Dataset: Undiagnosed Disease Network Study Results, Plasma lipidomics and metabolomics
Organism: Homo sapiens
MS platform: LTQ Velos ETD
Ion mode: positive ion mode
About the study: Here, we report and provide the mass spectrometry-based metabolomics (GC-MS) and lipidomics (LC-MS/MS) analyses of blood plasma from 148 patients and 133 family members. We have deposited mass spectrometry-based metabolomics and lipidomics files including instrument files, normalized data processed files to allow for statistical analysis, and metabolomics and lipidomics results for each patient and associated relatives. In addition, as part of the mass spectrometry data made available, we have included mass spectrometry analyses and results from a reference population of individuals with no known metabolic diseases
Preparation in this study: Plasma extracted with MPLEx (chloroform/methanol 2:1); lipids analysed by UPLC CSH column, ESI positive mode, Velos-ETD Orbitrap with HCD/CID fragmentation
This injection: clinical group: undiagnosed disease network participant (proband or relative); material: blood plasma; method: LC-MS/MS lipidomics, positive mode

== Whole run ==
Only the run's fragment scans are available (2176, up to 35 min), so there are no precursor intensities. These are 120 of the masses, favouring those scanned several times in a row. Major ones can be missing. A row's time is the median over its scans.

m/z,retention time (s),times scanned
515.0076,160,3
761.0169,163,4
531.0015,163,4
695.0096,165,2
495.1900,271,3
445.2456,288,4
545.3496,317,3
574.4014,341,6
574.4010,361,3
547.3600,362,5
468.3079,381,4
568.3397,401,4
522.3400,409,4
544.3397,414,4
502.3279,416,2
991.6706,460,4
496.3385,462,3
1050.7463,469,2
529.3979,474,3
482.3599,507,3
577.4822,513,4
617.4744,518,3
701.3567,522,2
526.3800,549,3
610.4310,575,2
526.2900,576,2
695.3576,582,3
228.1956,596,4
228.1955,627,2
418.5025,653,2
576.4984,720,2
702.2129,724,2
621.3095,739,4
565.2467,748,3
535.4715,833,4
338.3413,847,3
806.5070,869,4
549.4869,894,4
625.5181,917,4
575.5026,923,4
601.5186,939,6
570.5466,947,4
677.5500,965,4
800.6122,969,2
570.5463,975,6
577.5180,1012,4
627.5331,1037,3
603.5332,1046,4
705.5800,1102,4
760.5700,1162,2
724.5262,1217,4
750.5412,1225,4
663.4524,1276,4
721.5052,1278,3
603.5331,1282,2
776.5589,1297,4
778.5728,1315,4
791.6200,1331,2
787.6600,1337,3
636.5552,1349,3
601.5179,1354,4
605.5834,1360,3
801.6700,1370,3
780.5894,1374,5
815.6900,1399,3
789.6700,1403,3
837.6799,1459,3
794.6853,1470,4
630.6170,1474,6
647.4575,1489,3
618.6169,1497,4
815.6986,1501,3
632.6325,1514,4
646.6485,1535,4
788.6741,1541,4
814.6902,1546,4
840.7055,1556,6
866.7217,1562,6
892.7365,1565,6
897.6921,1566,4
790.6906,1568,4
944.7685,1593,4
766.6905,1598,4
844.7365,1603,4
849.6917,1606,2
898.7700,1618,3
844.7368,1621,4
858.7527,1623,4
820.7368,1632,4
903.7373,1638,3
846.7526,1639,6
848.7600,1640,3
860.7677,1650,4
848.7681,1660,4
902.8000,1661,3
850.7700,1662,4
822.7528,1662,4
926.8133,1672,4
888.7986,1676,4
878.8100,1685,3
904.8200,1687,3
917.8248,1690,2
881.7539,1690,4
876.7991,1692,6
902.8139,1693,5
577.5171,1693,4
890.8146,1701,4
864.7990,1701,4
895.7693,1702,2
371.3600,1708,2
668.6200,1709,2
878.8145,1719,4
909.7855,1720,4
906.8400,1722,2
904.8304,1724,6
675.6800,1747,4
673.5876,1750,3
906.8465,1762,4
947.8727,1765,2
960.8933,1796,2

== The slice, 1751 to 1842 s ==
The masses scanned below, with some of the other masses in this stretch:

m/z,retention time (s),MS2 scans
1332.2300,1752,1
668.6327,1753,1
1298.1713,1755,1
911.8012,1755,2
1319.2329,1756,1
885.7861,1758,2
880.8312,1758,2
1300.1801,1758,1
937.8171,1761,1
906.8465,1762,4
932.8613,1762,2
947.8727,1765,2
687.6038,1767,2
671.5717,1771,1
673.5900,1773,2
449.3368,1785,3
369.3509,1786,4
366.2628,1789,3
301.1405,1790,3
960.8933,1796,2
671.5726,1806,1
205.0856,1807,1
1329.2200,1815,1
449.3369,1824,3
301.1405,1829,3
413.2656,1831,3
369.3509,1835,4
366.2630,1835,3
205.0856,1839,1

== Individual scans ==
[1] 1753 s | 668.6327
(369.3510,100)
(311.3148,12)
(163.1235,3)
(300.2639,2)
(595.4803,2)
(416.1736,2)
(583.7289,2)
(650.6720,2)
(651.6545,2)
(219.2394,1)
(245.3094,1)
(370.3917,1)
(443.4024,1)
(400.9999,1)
CE 18:1, C45H78O2, [M+NH4]+; cholesteryl ester by its class-specific fragments.
Assigned peaks: 369.3510 C27H45+

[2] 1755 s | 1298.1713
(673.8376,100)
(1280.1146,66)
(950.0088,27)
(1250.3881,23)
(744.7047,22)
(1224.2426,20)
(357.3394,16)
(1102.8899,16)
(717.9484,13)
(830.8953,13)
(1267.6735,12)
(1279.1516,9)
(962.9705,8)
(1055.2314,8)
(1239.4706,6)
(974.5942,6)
Ion formula C90H153O4+; adduct and structure open. This ion alone may not settle the call.

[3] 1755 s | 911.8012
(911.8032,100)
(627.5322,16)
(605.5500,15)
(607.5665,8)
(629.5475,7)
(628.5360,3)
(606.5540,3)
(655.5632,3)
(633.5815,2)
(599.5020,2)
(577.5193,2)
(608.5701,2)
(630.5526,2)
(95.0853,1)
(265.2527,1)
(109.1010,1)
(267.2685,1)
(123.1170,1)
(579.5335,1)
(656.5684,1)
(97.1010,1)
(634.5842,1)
Likely formula C57H108O6 ([M+Na]+, ion C57H108NaO6+). Likely class: Glycerolipids.
Assigned peaks: 95.0853 C7H11+; 97.1010 C7H13+; 109.1010 C8H13+; 123.1170 C9H15+; 265.2527 C18H33O+; 267.2685 C18H35O+; 577.5193 C37H69O4+; 599.5020 C37H68NaO4+; 607.5665 C39H75O4+; 627.5322 C39H72NaO4+; 633.5815 C41H77O4+; 655.5632 C41H76NaO4+; 911.8032 C57H108NaO6+ (precursor)

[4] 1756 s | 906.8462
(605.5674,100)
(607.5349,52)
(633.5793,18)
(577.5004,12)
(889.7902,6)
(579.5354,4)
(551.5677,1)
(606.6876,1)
Ion formula C57H112NO6+; adduct and structure open.

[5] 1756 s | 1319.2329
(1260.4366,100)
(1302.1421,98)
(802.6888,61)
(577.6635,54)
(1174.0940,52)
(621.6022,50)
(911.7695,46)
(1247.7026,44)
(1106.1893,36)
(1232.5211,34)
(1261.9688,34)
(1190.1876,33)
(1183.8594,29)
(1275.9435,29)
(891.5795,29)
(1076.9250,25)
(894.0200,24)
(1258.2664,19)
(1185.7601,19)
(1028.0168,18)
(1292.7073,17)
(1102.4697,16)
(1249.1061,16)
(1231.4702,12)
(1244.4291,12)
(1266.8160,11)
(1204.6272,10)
Best ion formula, uncertain: C90H160NO4+. This ion alone may not settle the call.

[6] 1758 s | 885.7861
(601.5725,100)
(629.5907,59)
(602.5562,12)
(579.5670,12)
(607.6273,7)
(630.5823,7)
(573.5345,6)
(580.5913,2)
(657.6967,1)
Ion formula C55H106NaO6+; adduct and structure open. A better scan would help confirm this.

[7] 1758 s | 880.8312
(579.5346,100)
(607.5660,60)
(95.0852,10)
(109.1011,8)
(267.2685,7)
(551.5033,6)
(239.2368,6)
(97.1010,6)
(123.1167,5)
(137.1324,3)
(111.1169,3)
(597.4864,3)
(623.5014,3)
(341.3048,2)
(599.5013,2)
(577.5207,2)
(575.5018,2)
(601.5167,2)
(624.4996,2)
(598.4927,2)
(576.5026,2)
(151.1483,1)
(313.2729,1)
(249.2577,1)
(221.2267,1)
triacylglycerol; TG 52:0; C55H106O6; [M+NH4]+.
Assigned peaks: 95.0852 C7H11+; 97.1010 C7H13+; 109.1011 C8H13+; 123.1167 C9H15+; 239.2368 C16H31O+; 267.2685 C18H35O+; 551.5033 C35H67O4+; 579.5346 C37H71O4+; 607.5660 C39H75O4+

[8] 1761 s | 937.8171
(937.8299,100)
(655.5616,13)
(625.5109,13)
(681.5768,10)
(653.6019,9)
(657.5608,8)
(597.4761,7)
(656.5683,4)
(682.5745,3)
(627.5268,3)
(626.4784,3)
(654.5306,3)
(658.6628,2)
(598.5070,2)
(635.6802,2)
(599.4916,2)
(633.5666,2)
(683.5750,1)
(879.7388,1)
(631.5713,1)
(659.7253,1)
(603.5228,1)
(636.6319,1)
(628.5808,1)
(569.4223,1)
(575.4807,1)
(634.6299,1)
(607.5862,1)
Best ion formula, uncertain: C59H110NaO6+. A better scan would help confirm this.

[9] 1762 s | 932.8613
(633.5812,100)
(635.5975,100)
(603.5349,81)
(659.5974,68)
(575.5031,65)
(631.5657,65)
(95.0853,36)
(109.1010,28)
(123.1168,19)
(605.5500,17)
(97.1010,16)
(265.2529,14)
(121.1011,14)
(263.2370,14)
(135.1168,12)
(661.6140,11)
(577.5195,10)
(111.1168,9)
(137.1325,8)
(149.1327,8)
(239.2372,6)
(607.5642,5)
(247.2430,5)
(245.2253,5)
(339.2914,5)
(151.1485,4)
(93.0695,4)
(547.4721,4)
Level 3: TG 56:2 | C59H110O6 | [M+NH4]+.
Assigned peaks: 93.0695 C7H9+; 95.0853 C7H11+; 97.1010 C7H13+; 109.1010 C8H13+; 111.1168 C8H15+; 121.1011 C9H13+; 123.1168 C9H15+; 135.1168 C10H15+; 137.1325 C10H17+; 149.1327 C11H17+; 151.1485 C11H19+; 239.2372 C16H31O+; 245.2253 C18H29+; 263.2370 C18H31O+; 265.2529 C18H33O+; 547.4721 C35H63O4+; 575.5031 C37H67O4+; 577.5195 C37H69O4+; 603.5349 C39H71O4+; 605.5500 C39H73O4+; 607.5642 C39H75O4+; 631.5657 C41H75O4+; 633.5812 C41H77O4+; 635.5975 C41H79O4+; 659.5974 C43H79O4+; 661.6140 C43H81O4+

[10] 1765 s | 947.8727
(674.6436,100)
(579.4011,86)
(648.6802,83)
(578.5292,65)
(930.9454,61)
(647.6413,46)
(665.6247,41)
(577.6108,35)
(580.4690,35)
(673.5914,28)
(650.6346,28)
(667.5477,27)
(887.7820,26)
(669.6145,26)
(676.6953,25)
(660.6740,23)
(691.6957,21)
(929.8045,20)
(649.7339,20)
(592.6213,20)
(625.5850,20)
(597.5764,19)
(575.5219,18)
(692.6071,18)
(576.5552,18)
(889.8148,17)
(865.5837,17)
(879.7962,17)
Best ion formula, uncertain: C59H115N2O6+. A better scan would help confirm this.

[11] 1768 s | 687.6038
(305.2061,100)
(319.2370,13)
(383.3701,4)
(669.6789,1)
Best ion formula, uncertain: C46H80NaO2+. A better scan would help confirm this. Much of the strong signal is not assigned to this ion.

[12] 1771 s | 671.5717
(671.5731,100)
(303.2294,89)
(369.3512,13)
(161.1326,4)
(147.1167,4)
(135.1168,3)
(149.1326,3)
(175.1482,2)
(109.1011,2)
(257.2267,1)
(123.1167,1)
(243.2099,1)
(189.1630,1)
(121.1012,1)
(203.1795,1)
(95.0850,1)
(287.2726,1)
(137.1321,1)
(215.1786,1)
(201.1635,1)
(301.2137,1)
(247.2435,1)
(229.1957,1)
Tentatively the lipid CE 18:2 (C45H76O2, [M+Na]+).
Assigned peaks: 147.1167 C11H15+; 161.1326 C12H17+; 303.2294 C18H32NaO2+; 369.3512 C27H45+; 671.5731 C45H76NaO2+ (precursor)

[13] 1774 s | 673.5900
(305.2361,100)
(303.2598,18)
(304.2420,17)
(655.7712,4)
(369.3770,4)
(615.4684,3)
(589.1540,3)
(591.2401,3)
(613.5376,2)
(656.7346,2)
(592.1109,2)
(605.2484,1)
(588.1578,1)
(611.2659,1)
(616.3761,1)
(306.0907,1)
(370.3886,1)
Ion formula C45H78NaO2+; adduct and structure open. A better scan would help confirm this. Much of the strong signal is not assigned to this ion.

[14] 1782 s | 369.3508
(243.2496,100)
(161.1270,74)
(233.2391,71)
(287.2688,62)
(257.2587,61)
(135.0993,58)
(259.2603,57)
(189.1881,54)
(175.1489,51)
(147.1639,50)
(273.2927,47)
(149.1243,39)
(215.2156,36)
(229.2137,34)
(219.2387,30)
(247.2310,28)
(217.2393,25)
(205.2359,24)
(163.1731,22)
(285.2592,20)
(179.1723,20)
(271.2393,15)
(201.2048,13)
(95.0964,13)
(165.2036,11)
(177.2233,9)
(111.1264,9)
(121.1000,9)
Best ion formula, uncertain: C27H45+. A better scan would help confirm this. Much of the strong signal is not assigned to this ion.

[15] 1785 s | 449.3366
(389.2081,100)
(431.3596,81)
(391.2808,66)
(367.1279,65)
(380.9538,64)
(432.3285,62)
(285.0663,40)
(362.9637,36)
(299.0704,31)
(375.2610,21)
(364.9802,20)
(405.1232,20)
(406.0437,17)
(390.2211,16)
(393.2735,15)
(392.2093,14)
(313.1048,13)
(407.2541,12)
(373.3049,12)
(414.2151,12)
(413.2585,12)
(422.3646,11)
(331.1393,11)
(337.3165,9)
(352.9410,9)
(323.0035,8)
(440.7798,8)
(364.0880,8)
Best ion formula, uncertain: C26H45N2O4+. A better scan would help confirm this. Much of the strong signal is not assigned to this ion.

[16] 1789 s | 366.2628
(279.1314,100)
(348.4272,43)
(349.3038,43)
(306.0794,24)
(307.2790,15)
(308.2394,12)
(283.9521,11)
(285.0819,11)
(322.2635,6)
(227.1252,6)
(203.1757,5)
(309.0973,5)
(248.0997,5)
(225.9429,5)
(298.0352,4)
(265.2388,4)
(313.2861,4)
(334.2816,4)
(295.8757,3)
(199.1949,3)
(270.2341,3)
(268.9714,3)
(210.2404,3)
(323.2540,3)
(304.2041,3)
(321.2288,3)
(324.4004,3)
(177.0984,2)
Best ion formula, uncertain: C21H36NO4+. A better scan would help confirm this. Much of the strong signal is not assigned to this ion.

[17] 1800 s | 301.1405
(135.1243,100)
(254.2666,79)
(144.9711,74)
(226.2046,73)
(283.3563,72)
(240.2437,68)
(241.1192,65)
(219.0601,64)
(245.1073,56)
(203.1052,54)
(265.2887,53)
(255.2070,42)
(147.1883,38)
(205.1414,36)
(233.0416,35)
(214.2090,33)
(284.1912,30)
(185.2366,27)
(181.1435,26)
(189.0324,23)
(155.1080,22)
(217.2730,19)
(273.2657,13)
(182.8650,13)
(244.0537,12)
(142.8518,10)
Best ion formula, uncertain: C16H22NaO4+.

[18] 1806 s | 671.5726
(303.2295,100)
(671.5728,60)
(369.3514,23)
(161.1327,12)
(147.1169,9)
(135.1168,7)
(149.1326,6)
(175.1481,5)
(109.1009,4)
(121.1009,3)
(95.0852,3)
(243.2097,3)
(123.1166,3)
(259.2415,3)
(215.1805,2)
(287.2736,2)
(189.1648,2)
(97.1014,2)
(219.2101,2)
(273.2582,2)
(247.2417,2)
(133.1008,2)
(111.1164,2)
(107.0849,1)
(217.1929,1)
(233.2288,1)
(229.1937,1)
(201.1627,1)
Tentatively the lipid CE 18:2 (C45H76O2, [M+Na]+).
Assigned peaks: 109.1009 C8H13+; 135.1168 C10H15+; 147.1169 C11H15+; 149.1326 C11H17+; 161.1327 C12H17+; 175.1481 C13H19+; 303.2295 C18H32NaO2+; 369.3514 C27H45+; 671.5728 C45H76NaO2+ (precursor)

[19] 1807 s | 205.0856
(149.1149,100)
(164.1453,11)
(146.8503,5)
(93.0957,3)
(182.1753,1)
Best ion formula, uncertain: C12H13O3+. A better scan would help confirm this. Much of the strong signal is not assigned to this ion.

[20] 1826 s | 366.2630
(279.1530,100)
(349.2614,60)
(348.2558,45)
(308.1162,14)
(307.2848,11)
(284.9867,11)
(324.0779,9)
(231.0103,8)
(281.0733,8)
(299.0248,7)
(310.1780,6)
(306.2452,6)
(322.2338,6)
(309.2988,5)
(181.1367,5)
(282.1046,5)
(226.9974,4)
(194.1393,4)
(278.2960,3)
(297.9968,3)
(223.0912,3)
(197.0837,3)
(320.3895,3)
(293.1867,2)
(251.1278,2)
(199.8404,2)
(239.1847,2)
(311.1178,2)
Best ion formula, uncertain: C21H36NO4+. Much of the strong signal is not assigned to this ion.

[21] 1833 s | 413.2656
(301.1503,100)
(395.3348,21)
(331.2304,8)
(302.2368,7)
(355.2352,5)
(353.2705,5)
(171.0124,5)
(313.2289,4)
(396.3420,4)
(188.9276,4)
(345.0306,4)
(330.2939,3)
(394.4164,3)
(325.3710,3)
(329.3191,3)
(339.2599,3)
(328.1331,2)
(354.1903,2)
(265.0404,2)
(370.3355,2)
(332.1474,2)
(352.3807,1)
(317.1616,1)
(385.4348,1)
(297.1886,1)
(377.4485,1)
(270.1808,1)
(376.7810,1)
Best ion formula, uncertain: C24H38NaO4+. A better scan would help confirm this.

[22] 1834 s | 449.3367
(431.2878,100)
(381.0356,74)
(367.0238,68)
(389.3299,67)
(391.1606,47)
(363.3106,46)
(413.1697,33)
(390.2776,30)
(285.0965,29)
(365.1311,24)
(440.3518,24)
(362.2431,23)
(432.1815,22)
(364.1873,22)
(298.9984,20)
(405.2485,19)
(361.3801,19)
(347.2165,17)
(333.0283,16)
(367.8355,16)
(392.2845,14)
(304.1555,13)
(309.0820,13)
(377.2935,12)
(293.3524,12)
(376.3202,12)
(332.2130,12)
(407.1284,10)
Best ion formula, uncertain: C26H45N2O4+. A better scan would help confirm this. Much of the strong signal is not assigned to this ion.

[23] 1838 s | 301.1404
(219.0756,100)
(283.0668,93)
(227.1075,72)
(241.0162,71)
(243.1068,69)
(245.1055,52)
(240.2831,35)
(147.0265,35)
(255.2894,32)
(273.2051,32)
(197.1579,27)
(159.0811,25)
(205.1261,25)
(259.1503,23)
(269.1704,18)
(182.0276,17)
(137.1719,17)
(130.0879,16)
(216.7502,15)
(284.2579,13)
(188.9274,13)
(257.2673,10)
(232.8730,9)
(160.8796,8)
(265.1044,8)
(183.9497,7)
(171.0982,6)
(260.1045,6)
Best ion formula, uncertain: C16H22NaO4+. A better scan would help confirm this. Much of the strong signal is not assigned to this ion.

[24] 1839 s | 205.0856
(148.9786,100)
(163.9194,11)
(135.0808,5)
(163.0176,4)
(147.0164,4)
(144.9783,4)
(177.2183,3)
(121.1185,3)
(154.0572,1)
Best ion formula, uncertain: C12H13O3+. A better scan would help confirm this. Much of the strong signal is not assigned to this ion.

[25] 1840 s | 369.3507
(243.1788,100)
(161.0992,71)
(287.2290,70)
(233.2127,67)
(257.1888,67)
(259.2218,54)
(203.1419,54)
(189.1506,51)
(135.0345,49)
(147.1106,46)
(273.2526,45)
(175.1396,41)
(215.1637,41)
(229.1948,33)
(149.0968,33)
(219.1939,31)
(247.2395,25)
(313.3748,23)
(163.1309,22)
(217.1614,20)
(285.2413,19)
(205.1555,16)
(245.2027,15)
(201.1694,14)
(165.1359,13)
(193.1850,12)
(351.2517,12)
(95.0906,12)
Ion formula C27H45+; adduct and structure open. A better scan would help confirm this. Much of the strong signal is not assigned to this ion.

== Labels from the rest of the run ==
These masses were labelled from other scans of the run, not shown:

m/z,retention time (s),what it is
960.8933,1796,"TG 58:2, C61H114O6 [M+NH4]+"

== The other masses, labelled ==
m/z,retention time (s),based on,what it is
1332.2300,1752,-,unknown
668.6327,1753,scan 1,"CE 18:1, C45H78O2 [M+NH4]+"
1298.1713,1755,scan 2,probably C90H153O4+
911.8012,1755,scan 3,probably C57H108O6 [M+Na]+
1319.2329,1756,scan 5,tentatively C90H160NO4+
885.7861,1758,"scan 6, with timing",probably [M+Na]+ of the molecule that gives 880.8312 (TG 52:0)
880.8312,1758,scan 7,"TG 52:0, C55H106O6 [M+NH4]+"
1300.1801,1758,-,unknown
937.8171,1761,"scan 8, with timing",probably [M+Na]+ of the molecule that gives 932.8613 (TG 56:2)
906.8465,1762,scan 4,probably C57H112NO6+
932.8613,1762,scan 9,"TG 56:2, C59H110O6 [M+NH4]+"
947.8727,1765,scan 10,tentatively C59H115N2O6+
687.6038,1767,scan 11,tentatively C46H80NaO2+ (the spectrum may be mixed)
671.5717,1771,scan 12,"tentatively CE 18:2, C45H76O2 [M+Na]+"
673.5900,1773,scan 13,probably C45H78NaO2+ (the spectrum may be mixed)
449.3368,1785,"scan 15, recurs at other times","tentatively C26H45N2O4+ (the spectrum may be mixed) (perhaps background, or a peak's tail)"
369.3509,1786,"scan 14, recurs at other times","tentatively C27H45+ (the spectrum may be mixed) (perhaps background, or a peak's tail)"
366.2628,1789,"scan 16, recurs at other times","tentatively C21H36NO4+ (the spectrum may be mixed) (perhaps background, or a peak's tail)"
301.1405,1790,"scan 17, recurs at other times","tentatively C16H22NaO4+ (perhaps background, or a peak's tail)"
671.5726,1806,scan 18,"tentatively CE 18:2, C45H76O2 [M+Na]+"
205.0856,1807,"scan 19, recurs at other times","tentatively C12H13O3+ (the spectrum may be mixed) (perhaps background, or a peak's tail)"
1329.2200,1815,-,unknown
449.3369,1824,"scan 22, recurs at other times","tentatively C26H45N2O4+ (the spectrum may be mixed) (perhaps background, or a peak's tail)"
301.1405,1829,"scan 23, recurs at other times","tentatively C16H22NaO4+ (the spectrum may be mixed) (perhaps background, or a peak's tail)"
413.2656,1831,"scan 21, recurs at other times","tentatively C24H38NaO4+ (perhaps background, or a peak's tail)"
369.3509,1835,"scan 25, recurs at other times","probably C27H45+ (the spectrum may be mixed) (perhaps background, or a peak's tail)"
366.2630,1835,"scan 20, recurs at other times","tentatively C21H36NO4+ (the spectrum may be mixed) (perhaps background, or a peak's tail)"
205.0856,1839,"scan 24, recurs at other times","tentatively C12H13O3+ (the spectrum may be mixed) (perhaps background, or a peak's tail)"

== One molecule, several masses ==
- At 1758 s, 2 masses probably come from one molecule, TG 52:0 (C55H106O6): 880.8312 [M+NH4]+ and 885.7861 [M+Na]+.
- At 1762 s, 2 masses probably come from one molecule, TG 56:2 (C59H110O6): 932.8613 [M+NH4]+ and 937.8171 [M+Na]+.